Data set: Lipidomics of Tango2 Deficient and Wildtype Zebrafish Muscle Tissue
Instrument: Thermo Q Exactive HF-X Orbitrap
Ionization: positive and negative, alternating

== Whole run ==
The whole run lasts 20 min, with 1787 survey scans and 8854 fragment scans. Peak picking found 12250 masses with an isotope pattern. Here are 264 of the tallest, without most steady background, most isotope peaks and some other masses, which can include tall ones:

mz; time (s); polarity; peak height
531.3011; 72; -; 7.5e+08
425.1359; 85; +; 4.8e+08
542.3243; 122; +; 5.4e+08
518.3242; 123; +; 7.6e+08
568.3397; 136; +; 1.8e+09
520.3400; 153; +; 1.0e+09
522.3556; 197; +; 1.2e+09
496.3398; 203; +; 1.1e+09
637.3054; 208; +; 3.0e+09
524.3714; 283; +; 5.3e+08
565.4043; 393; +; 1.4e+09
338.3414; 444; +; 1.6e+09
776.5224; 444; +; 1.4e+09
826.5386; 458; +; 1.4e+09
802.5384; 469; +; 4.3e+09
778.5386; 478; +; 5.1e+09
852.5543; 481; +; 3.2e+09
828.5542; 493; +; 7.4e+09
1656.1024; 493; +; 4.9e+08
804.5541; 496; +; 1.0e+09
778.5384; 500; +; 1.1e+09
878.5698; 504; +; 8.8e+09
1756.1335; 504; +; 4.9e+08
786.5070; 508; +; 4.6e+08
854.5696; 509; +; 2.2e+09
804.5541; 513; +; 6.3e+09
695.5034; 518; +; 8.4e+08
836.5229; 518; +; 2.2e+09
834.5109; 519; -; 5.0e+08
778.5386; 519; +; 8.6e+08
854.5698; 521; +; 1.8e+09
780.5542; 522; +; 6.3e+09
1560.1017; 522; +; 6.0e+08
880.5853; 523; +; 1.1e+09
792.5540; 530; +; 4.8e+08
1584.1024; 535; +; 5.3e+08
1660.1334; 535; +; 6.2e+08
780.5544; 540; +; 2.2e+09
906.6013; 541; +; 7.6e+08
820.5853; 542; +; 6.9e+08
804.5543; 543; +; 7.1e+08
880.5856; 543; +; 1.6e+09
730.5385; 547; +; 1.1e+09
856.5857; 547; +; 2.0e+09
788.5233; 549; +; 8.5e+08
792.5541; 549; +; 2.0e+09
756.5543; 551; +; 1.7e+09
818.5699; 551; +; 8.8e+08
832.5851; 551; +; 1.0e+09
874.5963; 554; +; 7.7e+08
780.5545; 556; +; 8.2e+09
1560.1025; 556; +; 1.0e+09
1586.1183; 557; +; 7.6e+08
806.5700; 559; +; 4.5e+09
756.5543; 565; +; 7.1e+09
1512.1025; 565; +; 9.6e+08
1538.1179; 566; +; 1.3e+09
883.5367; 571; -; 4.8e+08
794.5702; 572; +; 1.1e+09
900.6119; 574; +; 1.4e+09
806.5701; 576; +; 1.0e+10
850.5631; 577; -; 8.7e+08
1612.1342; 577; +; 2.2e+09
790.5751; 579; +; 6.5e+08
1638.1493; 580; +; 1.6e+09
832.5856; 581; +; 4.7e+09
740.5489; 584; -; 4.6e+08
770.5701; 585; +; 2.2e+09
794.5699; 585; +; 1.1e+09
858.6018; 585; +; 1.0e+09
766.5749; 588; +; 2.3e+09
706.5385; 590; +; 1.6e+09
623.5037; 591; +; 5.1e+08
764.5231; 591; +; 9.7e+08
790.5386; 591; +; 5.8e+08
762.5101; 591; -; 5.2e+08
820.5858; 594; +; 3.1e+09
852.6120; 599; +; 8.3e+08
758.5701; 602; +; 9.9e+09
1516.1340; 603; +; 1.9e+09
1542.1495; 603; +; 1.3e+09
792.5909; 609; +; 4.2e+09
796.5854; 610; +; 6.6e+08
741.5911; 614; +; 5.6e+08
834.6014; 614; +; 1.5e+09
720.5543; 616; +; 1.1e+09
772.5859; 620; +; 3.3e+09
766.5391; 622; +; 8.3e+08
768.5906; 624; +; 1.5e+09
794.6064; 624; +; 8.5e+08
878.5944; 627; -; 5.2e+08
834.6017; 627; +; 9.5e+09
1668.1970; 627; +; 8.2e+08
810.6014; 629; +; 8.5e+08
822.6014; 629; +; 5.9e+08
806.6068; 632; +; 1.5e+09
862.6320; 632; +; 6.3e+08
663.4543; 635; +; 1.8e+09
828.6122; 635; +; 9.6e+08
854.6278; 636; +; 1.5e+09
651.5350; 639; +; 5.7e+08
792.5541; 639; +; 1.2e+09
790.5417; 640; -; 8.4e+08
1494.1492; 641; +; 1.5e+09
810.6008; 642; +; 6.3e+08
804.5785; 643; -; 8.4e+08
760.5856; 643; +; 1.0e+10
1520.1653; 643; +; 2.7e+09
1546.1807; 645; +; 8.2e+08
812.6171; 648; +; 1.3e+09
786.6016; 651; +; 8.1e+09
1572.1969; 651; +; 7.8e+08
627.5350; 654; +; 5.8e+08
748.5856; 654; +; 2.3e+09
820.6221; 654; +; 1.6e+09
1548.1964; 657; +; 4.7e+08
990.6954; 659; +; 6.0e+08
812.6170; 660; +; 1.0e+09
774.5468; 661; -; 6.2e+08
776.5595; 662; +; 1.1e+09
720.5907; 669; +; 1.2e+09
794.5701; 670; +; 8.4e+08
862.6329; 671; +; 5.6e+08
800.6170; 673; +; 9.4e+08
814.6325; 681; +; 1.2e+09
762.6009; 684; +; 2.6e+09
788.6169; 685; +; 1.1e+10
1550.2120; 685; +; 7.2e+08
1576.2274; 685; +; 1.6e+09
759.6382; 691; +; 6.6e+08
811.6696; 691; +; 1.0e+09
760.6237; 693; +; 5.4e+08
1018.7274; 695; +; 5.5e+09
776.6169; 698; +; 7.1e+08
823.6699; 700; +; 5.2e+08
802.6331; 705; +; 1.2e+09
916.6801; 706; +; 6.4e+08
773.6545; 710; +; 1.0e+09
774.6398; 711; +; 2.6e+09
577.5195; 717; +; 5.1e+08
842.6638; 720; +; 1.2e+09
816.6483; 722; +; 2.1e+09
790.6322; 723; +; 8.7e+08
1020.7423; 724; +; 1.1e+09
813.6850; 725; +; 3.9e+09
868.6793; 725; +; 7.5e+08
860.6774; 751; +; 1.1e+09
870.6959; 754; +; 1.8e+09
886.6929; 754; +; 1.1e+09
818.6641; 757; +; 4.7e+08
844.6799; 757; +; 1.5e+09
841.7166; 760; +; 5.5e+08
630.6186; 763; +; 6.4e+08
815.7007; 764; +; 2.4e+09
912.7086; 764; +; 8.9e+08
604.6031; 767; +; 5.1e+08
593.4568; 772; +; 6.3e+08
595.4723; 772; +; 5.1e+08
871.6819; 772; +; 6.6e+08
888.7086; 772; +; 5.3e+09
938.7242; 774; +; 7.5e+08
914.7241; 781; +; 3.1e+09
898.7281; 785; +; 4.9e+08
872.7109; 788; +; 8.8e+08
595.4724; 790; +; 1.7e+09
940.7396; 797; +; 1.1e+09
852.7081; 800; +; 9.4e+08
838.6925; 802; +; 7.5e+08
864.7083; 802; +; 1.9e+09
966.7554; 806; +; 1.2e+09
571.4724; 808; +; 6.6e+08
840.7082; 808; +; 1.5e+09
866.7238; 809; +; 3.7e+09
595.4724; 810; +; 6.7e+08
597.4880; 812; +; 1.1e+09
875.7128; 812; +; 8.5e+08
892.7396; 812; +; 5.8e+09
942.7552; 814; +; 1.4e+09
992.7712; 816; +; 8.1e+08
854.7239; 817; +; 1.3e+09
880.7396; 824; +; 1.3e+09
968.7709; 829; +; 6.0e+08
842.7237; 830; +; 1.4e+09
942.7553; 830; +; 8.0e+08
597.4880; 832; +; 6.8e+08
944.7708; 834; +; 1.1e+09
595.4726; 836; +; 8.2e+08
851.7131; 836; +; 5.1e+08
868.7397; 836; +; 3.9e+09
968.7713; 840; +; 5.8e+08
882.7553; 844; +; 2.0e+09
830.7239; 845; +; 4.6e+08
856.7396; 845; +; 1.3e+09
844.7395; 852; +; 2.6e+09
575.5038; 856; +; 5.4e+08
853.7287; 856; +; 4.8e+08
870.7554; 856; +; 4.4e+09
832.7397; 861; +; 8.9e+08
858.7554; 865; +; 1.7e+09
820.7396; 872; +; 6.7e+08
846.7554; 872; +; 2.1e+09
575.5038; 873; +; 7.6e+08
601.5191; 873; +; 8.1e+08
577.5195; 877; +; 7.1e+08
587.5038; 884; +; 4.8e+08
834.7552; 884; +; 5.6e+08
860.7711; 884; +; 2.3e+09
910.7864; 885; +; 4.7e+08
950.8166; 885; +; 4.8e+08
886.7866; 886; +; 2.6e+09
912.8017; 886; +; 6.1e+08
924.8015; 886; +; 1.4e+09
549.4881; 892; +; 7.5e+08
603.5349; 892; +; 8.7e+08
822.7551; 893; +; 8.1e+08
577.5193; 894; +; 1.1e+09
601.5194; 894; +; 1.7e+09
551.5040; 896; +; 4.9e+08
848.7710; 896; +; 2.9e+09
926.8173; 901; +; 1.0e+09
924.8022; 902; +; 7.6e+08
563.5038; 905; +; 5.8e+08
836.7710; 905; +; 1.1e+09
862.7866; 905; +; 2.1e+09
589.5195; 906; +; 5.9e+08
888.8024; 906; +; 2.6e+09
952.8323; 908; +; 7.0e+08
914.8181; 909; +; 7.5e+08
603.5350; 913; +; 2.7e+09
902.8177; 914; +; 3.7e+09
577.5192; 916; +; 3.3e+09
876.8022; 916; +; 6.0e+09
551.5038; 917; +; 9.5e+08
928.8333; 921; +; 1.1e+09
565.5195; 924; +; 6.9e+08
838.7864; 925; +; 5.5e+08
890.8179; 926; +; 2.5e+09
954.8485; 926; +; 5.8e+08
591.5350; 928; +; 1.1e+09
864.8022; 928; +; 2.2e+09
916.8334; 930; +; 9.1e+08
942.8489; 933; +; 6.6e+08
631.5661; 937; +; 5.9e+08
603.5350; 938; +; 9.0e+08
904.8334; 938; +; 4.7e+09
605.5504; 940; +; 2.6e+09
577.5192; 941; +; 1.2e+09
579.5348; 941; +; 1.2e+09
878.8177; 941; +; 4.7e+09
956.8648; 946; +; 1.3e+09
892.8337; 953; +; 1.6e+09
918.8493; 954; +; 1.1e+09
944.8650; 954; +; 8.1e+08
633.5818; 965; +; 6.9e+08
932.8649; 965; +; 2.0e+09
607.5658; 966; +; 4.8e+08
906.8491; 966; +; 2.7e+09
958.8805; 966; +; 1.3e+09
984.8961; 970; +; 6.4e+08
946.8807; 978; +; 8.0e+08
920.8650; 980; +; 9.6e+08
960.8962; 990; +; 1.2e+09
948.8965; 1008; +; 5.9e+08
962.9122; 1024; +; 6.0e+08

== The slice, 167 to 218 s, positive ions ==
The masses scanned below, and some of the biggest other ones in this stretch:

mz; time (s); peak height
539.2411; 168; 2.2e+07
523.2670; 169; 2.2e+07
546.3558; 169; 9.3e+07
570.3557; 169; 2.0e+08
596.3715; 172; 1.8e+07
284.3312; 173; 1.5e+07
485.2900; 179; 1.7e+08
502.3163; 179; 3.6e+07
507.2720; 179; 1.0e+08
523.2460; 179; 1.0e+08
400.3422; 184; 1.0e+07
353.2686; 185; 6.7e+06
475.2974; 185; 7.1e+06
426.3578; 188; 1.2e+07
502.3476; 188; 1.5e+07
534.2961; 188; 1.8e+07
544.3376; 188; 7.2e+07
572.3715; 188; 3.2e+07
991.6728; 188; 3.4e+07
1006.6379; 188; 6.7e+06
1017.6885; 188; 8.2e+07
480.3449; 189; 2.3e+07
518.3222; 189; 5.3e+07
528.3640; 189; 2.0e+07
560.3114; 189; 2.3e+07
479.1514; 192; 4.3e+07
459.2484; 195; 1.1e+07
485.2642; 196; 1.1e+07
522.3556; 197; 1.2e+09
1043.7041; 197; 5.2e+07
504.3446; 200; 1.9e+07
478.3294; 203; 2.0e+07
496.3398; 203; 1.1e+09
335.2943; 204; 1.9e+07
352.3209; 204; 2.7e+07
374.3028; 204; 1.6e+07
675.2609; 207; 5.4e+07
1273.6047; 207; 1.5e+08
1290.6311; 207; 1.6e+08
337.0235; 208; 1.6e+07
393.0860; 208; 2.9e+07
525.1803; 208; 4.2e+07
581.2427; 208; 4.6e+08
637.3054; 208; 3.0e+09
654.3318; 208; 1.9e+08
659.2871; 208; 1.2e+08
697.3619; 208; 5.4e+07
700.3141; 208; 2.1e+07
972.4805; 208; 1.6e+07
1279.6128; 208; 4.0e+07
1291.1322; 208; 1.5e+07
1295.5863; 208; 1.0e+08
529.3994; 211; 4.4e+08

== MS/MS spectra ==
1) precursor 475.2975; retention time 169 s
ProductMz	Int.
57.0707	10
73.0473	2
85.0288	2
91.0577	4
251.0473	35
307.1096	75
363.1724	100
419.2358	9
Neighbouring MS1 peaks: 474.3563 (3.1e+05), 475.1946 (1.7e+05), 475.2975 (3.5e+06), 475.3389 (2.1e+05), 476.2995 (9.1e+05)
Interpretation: Tentatively bis(2,4-ditert-butylphenyl) hydrogen phosphate, CC(C)(C)c1ccc(OP(=O)(O)Oc2ccc(C(C)(C)C)cc2C(C)(C)C)c(C(C)(C)C)c1 (C28H43O4P, [M+H]+). (p = 0.59). Class: Organic phosphoric acids and derivatives.
Possible structures for C28H43O4P [M+H]+ (probability): bis(2,4-ditert-butylphenyl) hydrogen phosphate, CC(C)(C)c1ccc(OP(=O)(O)Oc2ccc(C(C)(C)C)cc2C(C)(C)C)c(C(C)(C)C)c1 (0.59); not listed (0.41)
Peak assignments: 57.0707 C4H9+; 251.0473 C12H12O4P+; 307.1096 C16H20O4P+; 363.1724 C20H28O4P+; 419.2358 C24H36O4P+ loss of C4H8

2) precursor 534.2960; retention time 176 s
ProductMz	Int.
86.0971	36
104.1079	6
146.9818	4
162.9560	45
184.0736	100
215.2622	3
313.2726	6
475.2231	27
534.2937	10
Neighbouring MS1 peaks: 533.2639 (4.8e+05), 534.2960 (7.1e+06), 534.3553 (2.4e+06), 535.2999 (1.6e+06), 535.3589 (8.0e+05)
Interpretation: A weak lead: LPC 16:0, C24H50NO7P, [M+K]+. (p = 0.62).
Peak assignments: 86.0971 C5H12N+; 104.1079 C5H14NO+; 162.9560 C2H5KO4P+; 475.2231 C21H41KO7P+ loss of C3H9N; 534.2937 C24H50KNO7P+ (precursor)

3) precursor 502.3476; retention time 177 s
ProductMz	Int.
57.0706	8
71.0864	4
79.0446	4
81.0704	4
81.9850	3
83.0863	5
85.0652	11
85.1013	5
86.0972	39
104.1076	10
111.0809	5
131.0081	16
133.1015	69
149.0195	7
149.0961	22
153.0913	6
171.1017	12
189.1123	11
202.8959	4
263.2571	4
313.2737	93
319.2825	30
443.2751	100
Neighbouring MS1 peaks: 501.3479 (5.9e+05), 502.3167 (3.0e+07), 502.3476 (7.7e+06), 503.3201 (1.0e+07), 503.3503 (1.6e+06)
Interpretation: Mass differences fit C3H9N to 443.2751. Low-mass fragments fit 133.1015 C10H13+, 111.0809 C7H11O+, 104.1076 C5H14NO+, 86.0972 C5H12N+, 85.1013 C6H13+, 85.0652 C5H9O+, 57.0706 C4H9+. The spectrum may be mixed.

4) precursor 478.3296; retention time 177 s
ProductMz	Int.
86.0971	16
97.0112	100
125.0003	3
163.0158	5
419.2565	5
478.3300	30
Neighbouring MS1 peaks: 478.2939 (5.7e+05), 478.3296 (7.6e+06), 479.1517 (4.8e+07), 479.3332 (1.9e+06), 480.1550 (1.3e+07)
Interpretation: The ion is C24H49NO6P+. This ion alone may not settle the call. Much of the strong signal is not assigned to this ion.

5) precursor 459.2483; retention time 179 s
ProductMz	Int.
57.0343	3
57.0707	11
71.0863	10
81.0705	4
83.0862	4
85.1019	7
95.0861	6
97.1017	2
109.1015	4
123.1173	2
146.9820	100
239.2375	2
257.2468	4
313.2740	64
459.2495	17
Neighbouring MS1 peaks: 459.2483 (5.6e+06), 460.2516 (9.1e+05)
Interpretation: Ion formula probably C21H41NaO7P+. (p = 0.59). Class: Glycerophospholipids.
Possible structures for C21H41O7P [M+Na]+ (probability): CCCCCCCCCCCCCCCC(=O)OCC(O)COP1(=O)OCCO1 (in silico) (0.12); not listed (0.88)
Peak assignments: 57.0707 C4H9+; 71.0863 C5H11+; 85.1019 C6H13+; 95.0861 C7H11+; 109.1015 C8H13+; 146.9820 C2H5NaO4P+; 313.2740 C19H37O3+; 459.2495 C21H41NaO7P+ (precursor)

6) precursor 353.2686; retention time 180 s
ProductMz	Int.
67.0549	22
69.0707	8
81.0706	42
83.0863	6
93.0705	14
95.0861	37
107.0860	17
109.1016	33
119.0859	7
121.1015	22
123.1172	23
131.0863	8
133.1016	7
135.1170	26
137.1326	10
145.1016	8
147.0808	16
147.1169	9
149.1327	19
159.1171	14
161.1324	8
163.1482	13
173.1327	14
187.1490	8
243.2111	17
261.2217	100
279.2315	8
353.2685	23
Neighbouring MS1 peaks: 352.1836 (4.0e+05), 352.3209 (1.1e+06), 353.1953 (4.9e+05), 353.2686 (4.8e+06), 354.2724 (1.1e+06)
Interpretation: A weak lead: MG 18:3, C21H36O4, [M+H]+. (p = 0.57).
Peak assignments: 67.0549 C5H7+; 69.0707 C5H9+; 81.0706 C6H9+; 83.0863 C6H11+; 93.0705 C7H9+; 95.0861 C7H11+; 107.0860 C8H11+; 109.1016 C8H13+; 119.0859 C9H11+; 121.1015 C9H13+; 123.1172 C9H15+; 131.0863 C10H11+; 133.1016 C10H13+; 135.1170 C10H15+; 137.1326 C10H17+; 145.1016 C11H13+; 147.0808 C10H11O+; 147.1169 C11H15+; 149.1327 C11H17+; 159.1171 C12H15+; 161.1324 C12H17+; 163.1482 C12H19+; 173.1327 C13H17+; 187.1490 C14H19+; 243.2111 C18H27+; 261.2217 C18H29O+ loss of C3H8O3; 353.2685 C21H37O4+ (precursor)

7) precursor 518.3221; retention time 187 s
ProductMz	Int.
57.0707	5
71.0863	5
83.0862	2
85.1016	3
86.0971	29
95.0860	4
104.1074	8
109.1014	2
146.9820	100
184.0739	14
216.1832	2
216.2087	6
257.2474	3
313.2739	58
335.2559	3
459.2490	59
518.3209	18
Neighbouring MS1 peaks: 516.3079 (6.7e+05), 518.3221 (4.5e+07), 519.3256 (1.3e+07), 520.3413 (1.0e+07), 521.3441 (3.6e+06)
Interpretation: Appears at about the same time as scan 2, and together they fit one molecule, C24H50NO7P, as [M+K]+ there and [M+Na]+ here. Probably LPC 16:0, C24H50NO7P, as [M+Na]+. (p = 0.71).
Peak assignments: 57.0707 C4H9+; 71.0863 C5H11+; 86.0971 C5H12N+; 104.1074 C5H14NO+; 146.9820 C2H5NaO4P+; 459.2490 C21H41NaO7P+ loss of C3H9N; 518.3209 C24H50NNaO7P+ (precursor)

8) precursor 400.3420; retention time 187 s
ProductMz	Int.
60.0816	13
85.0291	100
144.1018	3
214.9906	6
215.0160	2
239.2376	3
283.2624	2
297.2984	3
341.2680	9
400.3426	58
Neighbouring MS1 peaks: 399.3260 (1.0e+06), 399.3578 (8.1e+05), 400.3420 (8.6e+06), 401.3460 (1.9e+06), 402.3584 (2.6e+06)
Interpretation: The ion is C23H46NO4+. (p = 1.00). Class: Fatty Acyls.
Peak assignments: 60.0816 C3H10N+; 85.0291 C4H5O2+; 400.3426 C23H46NO4+ (precursor)

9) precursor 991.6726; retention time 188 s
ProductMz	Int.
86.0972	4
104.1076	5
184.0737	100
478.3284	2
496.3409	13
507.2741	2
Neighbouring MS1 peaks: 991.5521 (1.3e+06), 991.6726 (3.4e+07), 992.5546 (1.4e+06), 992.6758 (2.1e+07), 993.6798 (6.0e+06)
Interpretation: This mass peaks at the same time as that of scan 2, and together they fit one molecule, C24H50NO7P, as [M+K]+ there and [2M+H]+ here. The ion is then C48H101N2O14P2+.
Peak assignments: 104.1076 C5H14NO+; 184.0737 C5H15NO4P+; 496.3409 C24H51NO7P+

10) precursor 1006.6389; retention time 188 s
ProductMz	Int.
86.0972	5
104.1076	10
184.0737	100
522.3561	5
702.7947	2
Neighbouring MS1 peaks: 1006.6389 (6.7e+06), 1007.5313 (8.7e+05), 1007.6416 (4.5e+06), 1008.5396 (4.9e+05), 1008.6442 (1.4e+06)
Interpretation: Low-mass fragments fit 104.1076 C5H14NO+, 86.0972 C5H12N+.

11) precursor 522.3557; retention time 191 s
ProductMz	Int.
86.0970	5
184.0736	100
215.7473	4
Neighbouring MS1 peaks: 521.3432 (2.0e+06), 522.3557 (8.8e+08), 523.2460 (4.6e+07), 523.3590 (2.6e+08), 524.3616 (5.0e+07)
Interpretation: The ion is C26H53NO7P+. (p = 1.00). Class: Glycerophospholipids.
Peak assignments: 86.0970 C5H12N+; 184.0736 C5H15NO4P+

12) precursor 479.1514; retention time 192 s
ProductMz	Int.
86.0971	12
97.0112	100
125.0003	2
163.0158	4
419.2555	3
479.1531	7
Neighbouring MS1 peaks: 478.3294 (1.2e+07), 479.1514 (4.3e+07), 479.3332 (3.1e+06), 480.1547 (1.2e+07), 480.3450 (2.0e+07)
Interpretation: Low-mass fragments fit 86.0971 C5H12N+. Ranked ion formulas (unconfirmed): C26H24N4NaO2S+, score 0.13.

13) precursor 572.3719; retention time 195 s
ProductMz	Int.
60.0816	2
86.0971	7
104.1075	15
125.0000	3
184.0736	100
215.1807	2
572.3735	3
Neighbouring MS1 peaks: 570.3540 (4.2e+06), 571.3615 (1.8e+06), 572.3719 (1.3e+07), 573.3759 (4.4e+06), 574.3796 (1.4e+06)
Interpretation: lysophosphatidylcholine; LPC 22:4; C30H54NO7P; [M+H]+.
Peak assignments: 86.0971 C5H12N+; 104.1075 C5H14NO+; 184.0736 C5H15NO4P+; 572.3735 C30H55NO7P+ (precursor)

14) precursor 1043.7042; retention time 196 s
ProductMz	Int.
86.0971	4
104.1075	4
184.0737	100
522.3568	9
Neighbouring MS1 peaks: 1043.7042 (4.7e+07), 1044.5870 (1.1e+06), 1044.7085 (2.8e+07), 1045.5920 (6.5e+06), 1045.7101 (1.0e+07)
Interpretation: The ion is C52H105N2O14P2+. (p = 0.99). Class: Glycerophospholipids.
Peak assignments: 86.0971 C5H12N+; 184.0737 C5H15NO4P+

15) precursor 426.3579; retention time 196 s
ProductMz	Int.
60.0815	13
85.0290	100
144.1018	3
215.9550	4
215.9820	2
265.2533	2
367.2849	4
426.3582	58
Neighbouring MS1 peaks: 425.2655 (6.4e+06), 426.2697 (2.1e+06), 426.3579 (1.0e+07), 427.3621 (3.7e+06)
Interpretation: The ion is C25H48NO4+. (p = 1.00). Class: Fatty Acyls.
Peak assignments: 60.0815 C3H10N+; 85.0290 C4H5O2+; 367.2849 C22H39O4+ loss of C3H9N; 426.3582 C25H48NO4+ (precursor)

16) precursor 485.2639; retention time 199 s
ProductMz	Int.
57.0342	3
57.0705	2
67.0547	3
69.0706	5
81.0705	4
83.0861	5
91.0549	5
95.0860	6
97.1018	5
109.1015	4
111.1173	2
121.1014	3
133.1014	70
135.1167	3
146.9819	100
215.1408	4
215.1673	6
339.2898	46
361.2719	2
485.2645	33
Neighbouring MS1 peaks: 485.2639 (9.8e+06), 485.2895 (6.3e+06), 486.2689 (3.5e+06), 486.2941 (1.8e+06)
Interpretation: Ion formula probably C23H43NaO7P+. This ion alone may not settle the call. (p = 0.70).
Peak assignments: 69.0706 C5H9+; 83.0861 C6H11+; 91.0549 C7H7+; 95.0860 C7H11+; 97.1018 C7H13+; 133.1014 C10H13+; 146.9819 C2H5NaO4P+; 339.2898 C21H39O3+; 485.2645 C23H43NaO7P+ (precursor)

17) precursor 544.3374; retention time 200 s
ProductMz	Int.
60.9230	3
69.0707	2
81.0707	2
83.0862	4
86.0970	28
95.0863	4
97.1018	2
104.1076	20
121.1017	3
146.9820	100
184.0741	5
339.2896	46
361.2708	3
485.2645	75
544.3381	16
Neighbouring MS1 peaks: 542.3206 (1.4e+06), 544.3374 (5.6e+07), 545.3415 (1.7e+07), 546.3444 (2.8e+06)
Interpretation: Probably LPC 18:1, C26H52NO7P, as [M+Na]+. (p = 0.89).
Peak assignments: 86.0970 C5H12N+; 104.1076 C5H14NO+; 146.9820 C2H5NaO4P+; 485.2645 C23H43NaO7P+ loss of C3H9N; 544.3381 C26H52NNaO7P+ (precursor)

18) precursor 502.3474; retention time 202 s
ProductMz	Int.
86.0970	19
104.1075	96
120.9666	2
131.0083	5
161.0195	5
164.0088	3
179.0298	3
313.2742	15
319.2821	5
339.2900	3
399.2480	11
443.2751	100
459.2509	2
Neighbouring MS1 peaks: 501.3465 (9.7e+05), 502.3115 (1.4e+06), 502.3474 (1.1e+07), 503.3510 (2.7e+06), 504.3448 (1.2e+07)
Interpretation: Mass differences fit C3H9N to 443.2751. Low-mass fragments fit 104.1075 C5H14NO+, 86.0970 C5H12N+.

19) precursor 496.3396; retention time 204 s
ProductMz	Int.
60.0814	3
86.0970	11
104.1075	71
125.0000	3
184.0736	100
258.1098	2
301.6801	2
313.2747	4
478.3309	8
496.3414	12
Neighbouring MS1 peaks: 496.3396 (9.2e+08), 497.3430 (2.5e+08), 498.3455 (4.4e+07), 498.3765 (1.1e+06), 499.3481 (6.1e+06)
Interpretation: Lipid: LPC 16:0 (C24H50NO7P, [M+H]+).
Peak assignments: 86.0970 C5H12N+; 104.1075 C5H14NO+; 184.0736 C5H15NO4P+; 478.3309 C24H49NO6P+ loss of H2O; 496.3414 C24H51NO7P+ (precursor)

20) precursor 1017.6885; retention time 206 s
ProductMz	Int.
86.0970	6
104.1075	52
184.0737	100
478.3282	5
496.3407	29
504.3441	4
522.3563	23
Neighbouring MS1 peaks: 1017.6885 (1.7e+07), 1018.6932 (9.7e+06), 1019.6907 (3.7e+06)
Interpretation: Low-mass fragments fit 104.1075 C5H14NO+, 86.0970 C5H12N+.

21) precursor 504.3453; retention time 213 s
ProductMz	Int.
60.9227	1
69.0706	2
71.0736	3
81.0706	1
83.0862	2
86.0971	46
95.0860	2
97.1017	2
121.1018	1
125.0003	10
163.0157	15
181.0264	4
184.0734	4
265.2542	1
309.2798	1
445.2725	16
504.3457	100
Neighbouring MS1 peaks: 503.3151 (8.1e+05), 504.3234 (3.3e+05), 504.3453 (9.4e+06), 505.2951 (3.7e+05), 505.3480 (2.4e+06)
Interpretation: Ion formula probably C26H51NO6P+. (p = 0.84). Class: Glycerophospholipids.
Peak assignments: 69.0706 C5H9+; 86.0971 C5H12N+; 95.0860 C7H11+; 125.0003 C2H6O4P+; 163.0157 C5H8O4P+; 181.0264 C5H10O5P+; 184.0734 C5H15NO4P+; 445.2725 C23H42O6P+ loss of C3H9N; 504.3457 C26H51NO6P+ (precursor)

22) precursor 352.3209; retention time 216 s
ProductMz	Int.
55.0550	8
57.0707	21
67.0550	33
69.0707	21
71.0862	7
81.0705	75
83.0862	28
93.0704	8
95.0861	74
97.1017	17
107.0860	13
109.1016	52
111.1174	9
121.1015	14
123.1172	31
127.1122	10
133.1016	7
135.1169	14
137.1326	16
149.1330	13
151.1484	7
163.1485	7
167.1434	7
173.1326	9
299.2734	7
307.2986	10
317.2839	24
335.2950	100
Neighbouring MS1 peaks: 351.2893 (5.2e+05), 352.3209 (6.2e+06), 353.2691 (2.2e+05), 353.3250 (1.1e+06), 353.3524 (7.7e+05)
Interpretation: A weak lead: FA 22:3, C22H38O2, [M+NH4]+. (p = 0.51).
Peak assignments: 55.0550 C4H7+; 57.0707 C4H9+; 67.0550 C5H7+; 69.0707 C5H9+; 71.0862 C5H11+; 81.0705 C6H9+; 83.0862 C6H11+; 93.0704 C7H9+; 95.0861 C7H11+; 97.1017 C7H13+; 107.0860 C8H11+; 109.1016 C8H13+; 111.1174 C8H15+; 121.1015 C9H13+; 123.1172 C9H15+; 127.1122 C8H15O+; 133.1016 C10H13+; 135.1169 C10H15+; 137.1326 C10H17+; 149.1330 C11H17+; 151.1484 C11H19+; 163.1485 C12H19+; 167.1434 C11H19O+; 173.1326 C13H17+; 335.2950 C22H39O2+ loss of NH3

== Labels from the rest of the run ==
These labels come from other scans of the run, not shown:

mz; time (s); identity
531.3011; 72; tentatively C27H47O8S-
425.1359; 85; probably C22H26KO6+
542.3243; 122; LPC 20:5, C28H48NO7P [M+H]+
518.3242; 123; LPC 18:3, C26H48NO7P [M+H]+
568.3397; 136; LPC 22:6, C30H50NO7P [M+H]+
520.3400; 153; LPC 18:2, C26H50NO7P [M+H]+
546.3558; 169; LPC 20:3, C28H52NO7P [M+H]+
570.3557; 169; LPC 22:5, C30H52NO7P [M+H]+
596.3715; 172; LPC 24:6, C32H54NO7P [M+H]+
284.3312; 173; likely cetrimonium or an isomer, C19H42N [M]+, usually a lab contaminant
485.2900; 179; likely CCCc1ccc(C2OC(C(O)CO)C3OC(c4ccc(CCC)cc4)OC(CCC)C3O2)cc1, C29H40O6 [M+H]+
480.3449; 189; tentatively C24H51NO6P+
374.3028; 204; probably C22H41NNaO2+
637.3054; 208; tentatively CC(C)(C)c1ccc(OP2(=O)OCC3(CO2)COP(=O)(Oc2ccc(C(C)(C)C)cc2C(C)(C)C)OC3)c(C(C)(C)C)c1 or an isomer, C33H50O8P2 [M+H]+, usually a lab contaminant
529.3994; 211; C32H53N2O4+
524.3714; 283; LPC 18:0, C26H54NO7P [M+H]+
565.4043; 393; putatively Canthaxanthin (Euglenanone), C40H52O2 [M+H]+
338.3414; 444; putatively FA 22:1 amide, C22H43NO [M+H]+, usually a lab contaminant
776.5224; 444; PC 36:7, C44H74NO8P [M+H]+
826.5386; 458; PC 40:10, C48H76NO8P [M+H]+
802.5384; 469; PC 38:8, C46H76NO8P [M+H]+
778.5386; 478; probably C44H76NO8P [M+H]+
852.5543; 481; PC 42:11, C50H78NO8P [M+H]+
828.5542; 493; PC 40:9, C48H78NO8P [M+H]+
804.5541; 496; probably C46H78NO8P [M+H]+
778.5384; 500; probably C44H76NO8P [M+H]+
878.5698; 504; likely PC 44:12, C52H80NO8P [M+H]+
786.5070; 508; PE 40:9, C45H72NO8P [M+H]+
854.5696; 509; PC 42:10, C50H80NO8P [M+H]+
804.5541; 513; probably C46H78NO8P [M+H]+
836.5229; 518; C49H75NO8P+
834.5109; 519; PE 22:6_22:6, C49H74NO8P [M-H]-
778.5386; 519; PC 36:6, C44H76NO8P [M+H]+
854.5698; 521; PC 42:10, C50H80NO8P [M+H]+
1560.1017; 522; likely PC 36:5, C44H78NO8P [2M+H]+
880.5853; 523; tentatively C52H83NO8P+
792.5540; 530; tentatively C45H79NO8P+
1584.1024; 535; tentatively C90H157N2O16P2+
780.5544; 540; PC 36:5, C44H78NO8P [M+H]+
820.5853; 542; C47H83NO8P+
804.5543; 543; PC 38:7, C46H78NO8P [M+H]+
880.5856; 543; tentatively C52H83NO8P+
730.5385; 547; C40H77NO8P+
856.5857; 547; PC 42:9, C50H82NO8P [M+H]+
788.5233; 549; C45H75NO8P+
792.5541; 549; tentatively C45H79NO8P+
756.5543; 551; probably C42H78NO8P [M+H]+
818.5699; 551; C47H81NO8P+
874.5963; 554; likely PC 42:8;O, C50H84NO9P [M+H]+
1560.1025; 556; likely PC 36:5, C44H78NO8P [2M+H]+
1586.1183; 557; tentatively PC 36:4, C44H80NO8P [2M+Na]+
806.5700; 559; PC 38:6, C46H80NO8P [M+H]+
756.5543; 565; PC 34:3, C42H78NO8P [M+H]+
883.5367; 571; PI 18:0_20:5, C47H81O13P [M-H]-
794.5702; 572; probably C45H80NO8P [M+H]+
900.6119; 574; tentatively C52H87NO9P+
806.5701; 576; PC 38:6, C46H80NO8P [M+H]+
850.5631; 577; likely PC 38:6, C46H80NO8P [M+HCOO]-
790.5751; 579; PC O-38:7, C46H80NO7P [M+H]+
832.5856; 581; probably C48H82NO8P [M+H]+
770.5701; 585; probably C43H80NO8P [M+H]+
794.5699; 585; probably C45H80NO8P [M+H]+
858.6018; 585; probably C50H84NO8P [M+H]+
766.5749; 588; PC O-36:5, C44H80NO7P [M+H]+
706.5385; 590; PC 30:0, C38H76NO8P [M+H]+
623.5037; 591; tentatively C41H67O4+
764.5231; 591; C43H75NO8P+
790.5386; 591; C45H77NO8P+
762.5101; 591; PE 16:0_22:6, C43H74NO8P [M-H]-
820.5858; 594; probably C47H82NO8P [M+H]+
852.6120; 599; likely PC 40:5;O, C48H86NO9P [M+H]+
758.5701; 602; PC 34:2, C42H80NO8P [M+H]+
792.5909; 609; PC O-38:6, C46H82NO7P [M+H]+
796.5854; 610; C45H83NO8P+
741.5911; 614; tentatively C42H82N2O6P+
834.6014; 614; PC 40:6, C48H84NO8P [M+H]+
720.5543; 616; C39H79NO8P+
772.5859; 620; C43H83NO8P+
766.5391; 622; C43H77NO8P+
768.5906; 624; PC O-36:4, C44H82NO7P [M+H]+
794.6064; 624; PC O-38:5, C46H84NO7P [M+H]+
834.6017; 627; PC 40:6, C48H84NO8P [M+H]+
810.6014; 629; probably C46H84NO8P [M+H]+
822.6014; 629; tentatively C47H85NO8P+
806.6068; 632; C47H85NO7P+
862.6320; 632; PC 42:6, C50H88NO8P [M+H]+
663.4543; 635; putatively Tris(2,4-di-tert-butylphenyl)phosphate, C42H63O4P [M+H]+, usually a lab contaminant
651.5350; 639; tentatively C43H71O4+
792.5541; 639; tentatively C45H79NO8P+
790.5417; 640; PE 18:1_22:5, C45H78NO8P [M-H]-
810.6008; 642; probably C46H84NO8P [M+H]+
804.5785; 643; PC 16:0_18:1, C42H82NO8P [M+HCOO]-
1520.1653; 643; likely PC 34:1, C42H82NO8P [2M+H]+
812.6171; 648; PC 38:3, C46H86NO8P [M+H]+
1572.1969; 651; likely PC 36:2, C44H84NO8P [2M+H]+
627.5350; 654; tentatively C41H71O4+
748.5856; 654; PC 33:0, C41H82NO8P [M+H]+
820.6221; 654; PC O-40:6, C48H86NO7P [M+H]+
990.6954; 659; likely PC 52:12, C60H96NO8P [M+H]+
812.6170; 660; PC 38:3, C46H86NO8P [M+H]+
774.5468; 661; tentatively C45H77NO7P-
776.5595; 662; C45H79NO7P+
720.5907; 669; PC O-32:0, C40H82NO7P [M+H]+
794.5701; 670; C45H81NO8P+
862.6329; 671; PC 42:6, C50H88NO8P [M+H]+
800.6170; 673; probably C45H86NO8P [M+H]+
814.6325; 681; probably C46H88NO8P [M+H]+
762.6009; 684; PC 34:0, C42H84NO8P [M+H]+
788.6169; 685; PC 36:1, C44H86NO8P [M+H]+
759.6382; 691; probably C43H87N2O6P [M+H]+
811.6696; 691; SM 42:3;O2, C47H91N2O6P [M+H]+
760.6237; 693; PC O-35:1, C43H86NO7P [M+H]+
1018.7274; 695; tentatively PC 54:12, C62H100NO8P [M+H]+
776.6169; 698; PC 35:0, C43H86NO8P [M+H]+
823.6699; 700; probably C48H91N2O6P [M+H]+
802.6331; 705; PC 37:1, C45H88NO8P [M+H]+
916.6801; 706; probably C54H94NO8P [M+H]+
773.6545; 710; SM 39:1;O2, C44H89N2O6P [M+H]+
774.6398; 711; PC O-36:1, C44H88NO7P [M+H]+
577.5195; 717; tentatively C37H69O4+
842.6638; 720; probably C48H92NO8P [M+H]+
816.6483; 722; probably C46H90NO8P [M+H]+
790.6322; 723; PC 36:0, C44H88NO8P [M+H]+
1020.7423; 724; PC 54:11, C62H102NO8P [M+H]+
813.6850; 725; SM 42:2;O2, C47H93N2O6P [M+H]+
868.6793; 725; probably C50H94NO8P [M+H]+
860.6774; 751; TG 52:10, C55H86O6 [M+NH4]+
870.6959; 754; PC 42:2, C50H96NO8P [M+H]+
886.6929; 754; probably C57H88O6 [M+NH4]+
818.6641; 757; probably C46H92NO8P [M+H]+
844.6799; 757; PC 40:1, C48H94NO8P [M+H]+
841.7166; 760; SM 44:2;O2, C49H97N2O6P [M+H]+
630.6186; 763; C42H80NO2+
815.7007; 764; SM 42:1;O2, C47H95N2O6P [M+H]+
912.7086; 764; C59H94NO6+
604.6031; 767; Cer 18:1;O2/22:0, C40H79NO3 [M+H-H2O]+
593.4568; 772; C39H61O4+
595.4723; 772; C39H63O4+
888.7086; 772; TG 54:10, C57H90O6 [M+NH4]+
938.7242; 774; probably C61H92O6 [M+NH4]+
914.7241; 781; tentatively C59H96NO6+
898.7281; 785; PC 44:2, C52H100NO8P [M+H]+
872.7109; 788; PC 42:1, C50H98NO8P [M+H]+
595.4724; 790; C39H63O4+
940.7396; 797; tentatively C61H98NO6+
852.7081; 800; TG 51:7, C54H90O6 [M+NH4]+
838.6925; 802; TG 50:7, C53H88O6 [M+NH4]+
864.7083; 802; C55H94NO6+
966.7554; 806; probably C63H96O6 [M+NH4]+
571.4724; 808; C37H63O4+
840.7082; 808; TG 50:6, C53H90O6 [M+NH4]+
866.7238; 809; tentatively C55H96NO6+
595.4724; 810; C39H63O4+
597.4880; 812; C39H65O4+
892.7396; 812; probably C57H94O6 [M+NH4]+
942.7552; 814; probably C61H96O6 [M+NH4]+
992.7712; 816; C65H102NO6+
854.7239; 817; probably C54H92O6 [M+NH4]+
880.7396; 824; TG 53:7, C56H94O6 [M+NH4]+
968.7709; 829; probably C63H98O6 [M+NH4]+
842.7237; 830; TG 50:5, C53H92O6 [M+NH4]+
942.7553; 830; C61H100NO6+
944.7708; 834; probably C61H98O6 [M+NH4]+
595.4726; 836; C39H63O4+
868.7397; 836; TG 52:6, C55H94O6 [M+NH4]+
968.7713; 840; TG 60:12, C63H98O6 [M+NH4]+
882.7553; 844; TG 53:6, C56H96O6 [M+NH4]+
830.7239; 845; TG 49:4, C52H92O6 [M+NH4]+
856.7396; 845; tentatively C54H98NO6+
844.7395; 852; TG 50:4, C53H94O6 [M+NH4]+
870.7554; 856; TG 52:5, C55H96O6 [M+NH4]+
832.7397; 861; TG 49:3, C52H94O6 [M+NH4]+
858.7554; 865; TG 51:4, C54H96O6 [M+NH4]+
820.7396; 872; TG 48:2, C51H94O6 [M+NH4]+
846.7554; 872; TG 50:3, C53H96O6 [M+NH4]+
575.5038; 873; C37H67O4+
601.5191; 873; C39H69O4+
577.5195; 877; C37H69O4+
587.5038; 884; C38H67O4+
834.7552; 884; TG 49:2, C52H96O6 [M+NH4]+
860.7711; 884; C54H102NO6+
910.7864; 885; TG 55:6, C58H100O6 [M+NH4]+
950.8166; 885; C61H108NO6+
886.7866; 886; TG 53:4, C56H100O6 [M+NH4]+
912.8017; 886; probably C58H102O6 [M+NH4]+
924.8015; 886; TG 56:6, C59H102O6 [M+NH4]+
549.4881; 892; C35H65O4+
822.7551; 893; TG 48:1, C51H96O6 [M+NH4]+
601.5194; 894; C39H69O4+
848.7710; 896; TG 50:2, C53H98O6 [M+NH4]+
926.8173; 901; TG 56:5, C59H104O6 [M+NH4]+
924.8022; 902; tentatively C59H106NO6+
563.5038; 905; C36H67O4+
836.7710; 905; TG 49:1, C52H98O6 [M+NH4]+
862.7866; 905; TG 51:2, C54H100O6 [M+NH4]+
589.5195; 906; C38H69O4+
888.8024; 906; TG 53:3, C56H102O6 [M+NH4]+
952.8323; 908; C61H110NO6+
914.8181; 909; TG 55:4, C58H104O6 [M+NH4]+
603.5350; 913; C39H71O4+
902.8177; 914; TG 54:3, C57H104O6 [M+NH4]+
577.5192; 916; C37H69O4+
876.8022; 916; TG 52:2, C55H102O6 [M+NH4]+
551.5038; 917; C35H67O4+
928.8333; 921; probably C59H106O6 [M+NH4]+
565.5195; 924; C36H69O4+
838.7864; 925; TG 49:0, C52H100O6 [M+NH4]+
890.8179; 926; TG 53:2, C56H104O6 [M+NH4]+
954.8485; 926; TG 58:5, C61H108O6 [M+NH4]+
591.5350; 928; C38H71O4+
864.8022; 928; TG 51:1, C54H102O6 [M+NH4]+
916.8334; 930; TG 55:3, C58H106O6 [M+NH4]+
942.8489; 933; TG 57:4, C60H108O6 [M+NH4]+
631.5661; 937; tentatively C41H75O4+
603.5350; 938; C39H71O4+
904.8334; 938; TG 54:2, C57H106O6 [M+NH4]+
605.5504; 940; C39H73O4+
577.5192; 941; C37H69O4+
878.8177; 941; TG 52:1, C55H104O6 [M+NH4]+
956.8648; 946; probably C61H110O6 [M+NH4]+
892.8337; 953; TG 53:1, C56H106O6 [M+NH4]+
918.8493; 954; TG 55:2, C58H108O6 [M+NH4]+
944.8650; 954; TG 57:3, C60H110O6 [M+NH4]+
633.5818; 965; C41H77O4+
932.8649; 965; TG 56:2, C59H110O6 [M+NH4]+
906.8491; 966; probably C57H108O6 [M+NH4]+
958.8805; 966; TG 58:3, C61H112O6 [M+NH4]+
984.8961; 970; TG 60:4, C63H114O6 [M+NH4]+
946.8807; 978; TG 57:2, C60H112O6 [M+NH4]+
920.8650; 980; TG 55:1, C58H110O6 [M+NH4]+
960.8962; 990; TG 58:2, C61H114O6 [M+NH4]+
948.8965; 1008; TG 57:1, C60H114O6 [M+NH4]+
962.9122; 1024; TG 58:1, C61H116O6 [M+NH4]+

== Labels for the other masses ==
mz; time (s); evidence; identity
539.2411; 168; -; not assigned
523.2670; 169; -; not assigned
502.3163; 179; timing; probably [M+NH4]+ of the molecule that gives 485.2900 (C29H40O6)
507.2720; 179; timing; probably [M+Na]+ of the molecule that gives 485.2900 (C29H40O6)
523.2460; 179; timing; probably [M+K]+ of the molecule that gives 485.2900 (C29H40O6)
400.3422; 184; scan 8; C23H46NO4+
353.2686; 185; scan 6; tentatively MG 18:3, C21H36O4 [M+H]+
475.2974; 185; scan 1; tentatively bis(2,4-ditert-butylphenyl) hydrogen phosphate, C28H43O4P [M+H]+, usually a lab contaminant
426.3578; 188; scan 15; C25H48NO4+
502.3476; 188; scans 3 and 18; not assigned
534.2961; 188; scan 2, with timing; probably [M+K]+ of the molecule that gives 518.3222 (likely LPC 16:0)
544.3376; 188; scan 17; likely LPC 18:1, C26H52NO7P [M+Na]+
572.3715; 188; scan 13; LPC 22:4, C30H54NO7P [M+H]+
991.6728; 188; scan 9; C48H101N2O14P2+
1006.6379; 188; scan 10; not assigned
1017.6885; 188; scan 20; not assigned
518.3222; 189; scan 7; likely LPC 16:0, C24H50NO7P [M+Na]+
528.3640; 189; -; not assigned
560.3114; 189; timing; probably [M+K]+ of the molecule that gives 544.3376 (likely LPC 18:1)
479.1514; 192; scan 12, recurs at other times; not assigned (perhaps background, or a peak's tail)
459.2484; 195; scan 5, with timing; C21H41NaO7P+, probably an in-source fragment of the molecule that gives 518.3222 (likely LPC 16:0)
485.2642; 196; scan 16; tentatively C23H43NaO7P+
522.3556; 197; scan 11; C26H53NO7P+
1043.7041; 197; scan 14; C52H105N2O14P2+
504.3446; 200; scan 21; tentatively C26H51NO6P+
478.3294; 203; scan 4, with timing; probably [M+H-H2O]+ of the molecule that gives 496.3398 (LPC 16:0)
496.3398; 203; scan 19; LPC 16:0, C24H50NO7P [M+H]+
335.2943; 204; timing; probably [M+H]+ of the molecule that gives 352.3209 (tentatively FA 22:3)
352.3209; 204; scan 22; tentatively FA 22:3, C22H38O2 [M+NH4]+
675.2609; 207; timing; probably [M+K]+ of the molecule that gives 637.3054 (C33H50O8P2), usually a lab contaminant
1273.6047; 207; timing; probably [2M+H]+ of the molecule that gives 637.3054 (C33H50O8P2), usually a lab contaminant
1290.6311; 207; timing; probably [2M+NH4]+ of the molecule that gives 637.3054 (C33H50O8P2), usually a lab contaminant
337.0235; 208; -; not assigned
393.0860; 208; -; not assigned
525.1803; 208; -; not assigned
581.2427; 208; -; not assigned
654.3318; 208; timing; probably [M+NH4]+ of the molecule that gives 637.3054 (C33H50O8P2), usually a lab contaminant
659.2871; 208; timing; probably [M+Na]+ of the molecule that gives 637.3054 (C33H50O8P2), usually a lab contaminant
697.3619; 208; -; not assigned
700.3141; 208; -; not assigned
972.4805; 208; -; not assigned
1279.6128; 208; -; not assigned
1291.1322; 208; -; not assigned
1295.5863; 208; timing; probably [2M+Na]+ of the molecule that gives 637.3054 (C33H50O8P2), usually a lab contaminant
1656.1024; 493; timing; probably [2M+H]+ of the molecule that gives 828.5542 (PC 40:9)
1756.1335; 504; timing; probably [2M+H]+ of the molecule that gives 878.5698 (likely PC 44:12)
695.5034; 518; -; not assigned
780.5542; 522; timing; probably [M+H]+ of the molecule that gives 1560.1017 (likely PC 36:5)
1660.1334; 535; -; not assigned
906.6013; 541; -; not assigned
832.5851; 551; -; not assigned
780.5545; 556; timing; probably [M+H]+ of the molecule that gives 1560.1025 (likely PC 36:5)
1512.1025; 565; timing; probably [2M+H]+ of the molecule that gives 756.5543 (PC 34:3)
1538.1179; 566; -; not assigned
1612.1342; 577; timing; probably [2M+H]+ of the molecule that gives 806.5701 (PC 38:6)
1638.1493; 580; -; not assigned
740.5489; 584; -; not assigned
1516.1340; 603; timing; probably [2M+H]+ of the molecule that gives 758.5701 (PC 34:2)
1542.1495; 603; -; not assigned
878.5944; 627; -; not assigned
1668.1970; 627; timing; probably [2M+H]+ of the molecule that gives 834.6017 (PC 40:6)
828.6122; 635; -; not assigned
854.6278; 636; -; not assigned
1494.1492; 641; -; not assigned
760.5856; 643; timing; probably [M+H]+ of the molecule that gives 1520.1653 (likely PC 34:1)
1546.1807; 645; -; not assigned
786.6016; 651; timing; probably [M+H]+ of the molecule that gives 1572.1969 (likely PC 36:2)
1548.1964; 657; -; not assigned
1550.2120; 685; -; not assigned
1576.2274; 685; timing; probably [2M+H]+ of the molecule that gives 788.6169 (PC 36:1)
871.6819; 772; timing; probably [M+H]+ of the molecule that gives 888.7086 (TG 54:10)
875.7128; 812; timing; probably [M+H]+ of the molecule that gives 892.7396 (C57H94O6)
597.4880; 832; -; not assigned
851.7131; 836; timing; probably [M+H]+ of the molecule that gives 868.7397 (TG 52:6)
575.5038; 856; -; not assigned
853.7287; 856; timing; probably [M+H]+ of the molecule that gives 870.7554 (TG 52:5)
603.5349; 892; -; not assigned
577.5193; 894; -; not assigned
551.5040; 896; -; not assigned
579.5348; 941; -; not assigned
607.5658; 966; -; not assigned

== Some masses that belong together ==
- At 179 s, 4 masses probably come from one molecule, likely CCCc1ccc(C2OC(C(O)CO)C3OC(c4ccc(CCC)cc4)OC(CCC)C3O2)cc1 (C29H40O6): 485.2900 [M+H]+, 507.2720 [M+Na]+, 502.3163 [M+NH4]+ and 523.2460 [M+K]+.
- At 188 s, 2 masses probably come from one molecule, likely LPC 18:1 (C26H52NO7P): 544.3376 [M+Na]+ and 560.3114 [M+K]+.
- At 189 s, 3 masses probably come from one molecule, likely LPC 16:0 (C24H50NO7P): 518.3222 [M+Na]+, 534.2961 [M+K]+ and 459.2484 fragment.
- At 203 s, 2 masses probably come from one molecule, LPC 16:0 (C24H50NO7P): 496.3398 [M+H]+ and 478.3294 [M+H-H2O]+.
- At 204 s, 2 masses probably come from one molecule, tentatively FA 22:3 (C22H38O2): 352.3209 [M+NH4]+ and 335.2943 [M+H]+.
- At 208 s, 7 masses probably come from one molecule, tentatively CC(C)(C)c1ccc(OP2(=O)OCC3(CO2)COP(=O)(Oc2ccc(C(C)(C)C)cc2C(C)(C)C)OC3)c(C(C)(C)C)c1 or an isomer (C33H50O8P2), usually a lab contaminant: 637.3054 [M+H]+, 659.2871 [M+Na]+, 654.3318 [M+NH4]+, 675.2609 [M+K]+, 1273.6047 [2M+H]+, 1295.5863 [2M+Na]+ and 1290.6311 [2M+NH4]+.
- At 493 s, 2 masses probably come from one molecule, PC 40:9 (C48H78NO8P): 828.5542 [M+H]+ and 1656.1024 [2M+H]+.
- At 504 s, 2 masses probably come from one molecule, likely PC 44:12 (C52H80NO8P): 878.5698 [M+H]+ and 1756.1335 [2M+H]+.
- At 522 s, 2 masses probably come from one molecule, likely PC 36:5 (C44H78NO8P): 1560.1017 [2M+H]+ and 780.5542 [M+H]+.
- At 556 s, 2 masses probably come from one molecule, likely PC 36:5 (C44H78NO8P): 1560.1025 [2M+H]+ and 780.5545 [M+H]+.
- At 565 s, 2 masses probably come from one molecule, PC 34:3 (C42H78NO8P): 756.5543 [M+H]+ and 1512.1025 [2M+H]+.
- At 576 s, 2 masses probably come from one molecule, PC 38:6 (C46H80NO8P): 806.5701 [M+H]+ and 1612.1342 [2M+H]+.
- At 602 s, 2 masses probably come from one molecule, PC 34:2 (C42H80NO8P): 758.5701 [M+H]+ and 1516.1340 [2M+H]+.
- At 627 s, 2 masses probably come from one molecule, PC 40:6 (C48H84NO8P): 834.6017 [M+H]+ and 1668.1970 [2M+H]+.
- At 643 s, 2 masses probably come from one molecule, likely PC 34:1 (C42H82NO8P): 1520.1653 [2M+H]+ and 760.5856 [M+H]+.
- At 651 s, 2 masses probably come from one molecule, likely PC 36:2 (C44H84NO8P): 1572.1969 [2M+H]+ and 786.6016 [M+H]+.
- At 685 s, 2 masses probably come from one molecule, PC 36:1 (C44H86NO8P): 788.6169 [M+H]+ and 1576.2274 [2M+H]+.
- At 772 s, 2 masses probably come from one molecule, TG 54:10 (C57H90O6): 888.7086 [M+NH4]+ and 871.6819 [M+H]+.
- At 812 s, 2 masses probably come from one molecule, C57H94O6: 892.7396 [M+NH4]+ and 875.7128 [M+H]+.
- At 836 s, 2 masses probably come from one molecule, TG 52:6 (C55H94O6): 868.7397 [M+NH4]+ and 851.7131 [M+H]+.
- At 856 s, 2 masses probably come from one molecule, TG 52:5 (C55H96O6): 870.7554 [M+NH4]+ and 853.7287 [M+H]+.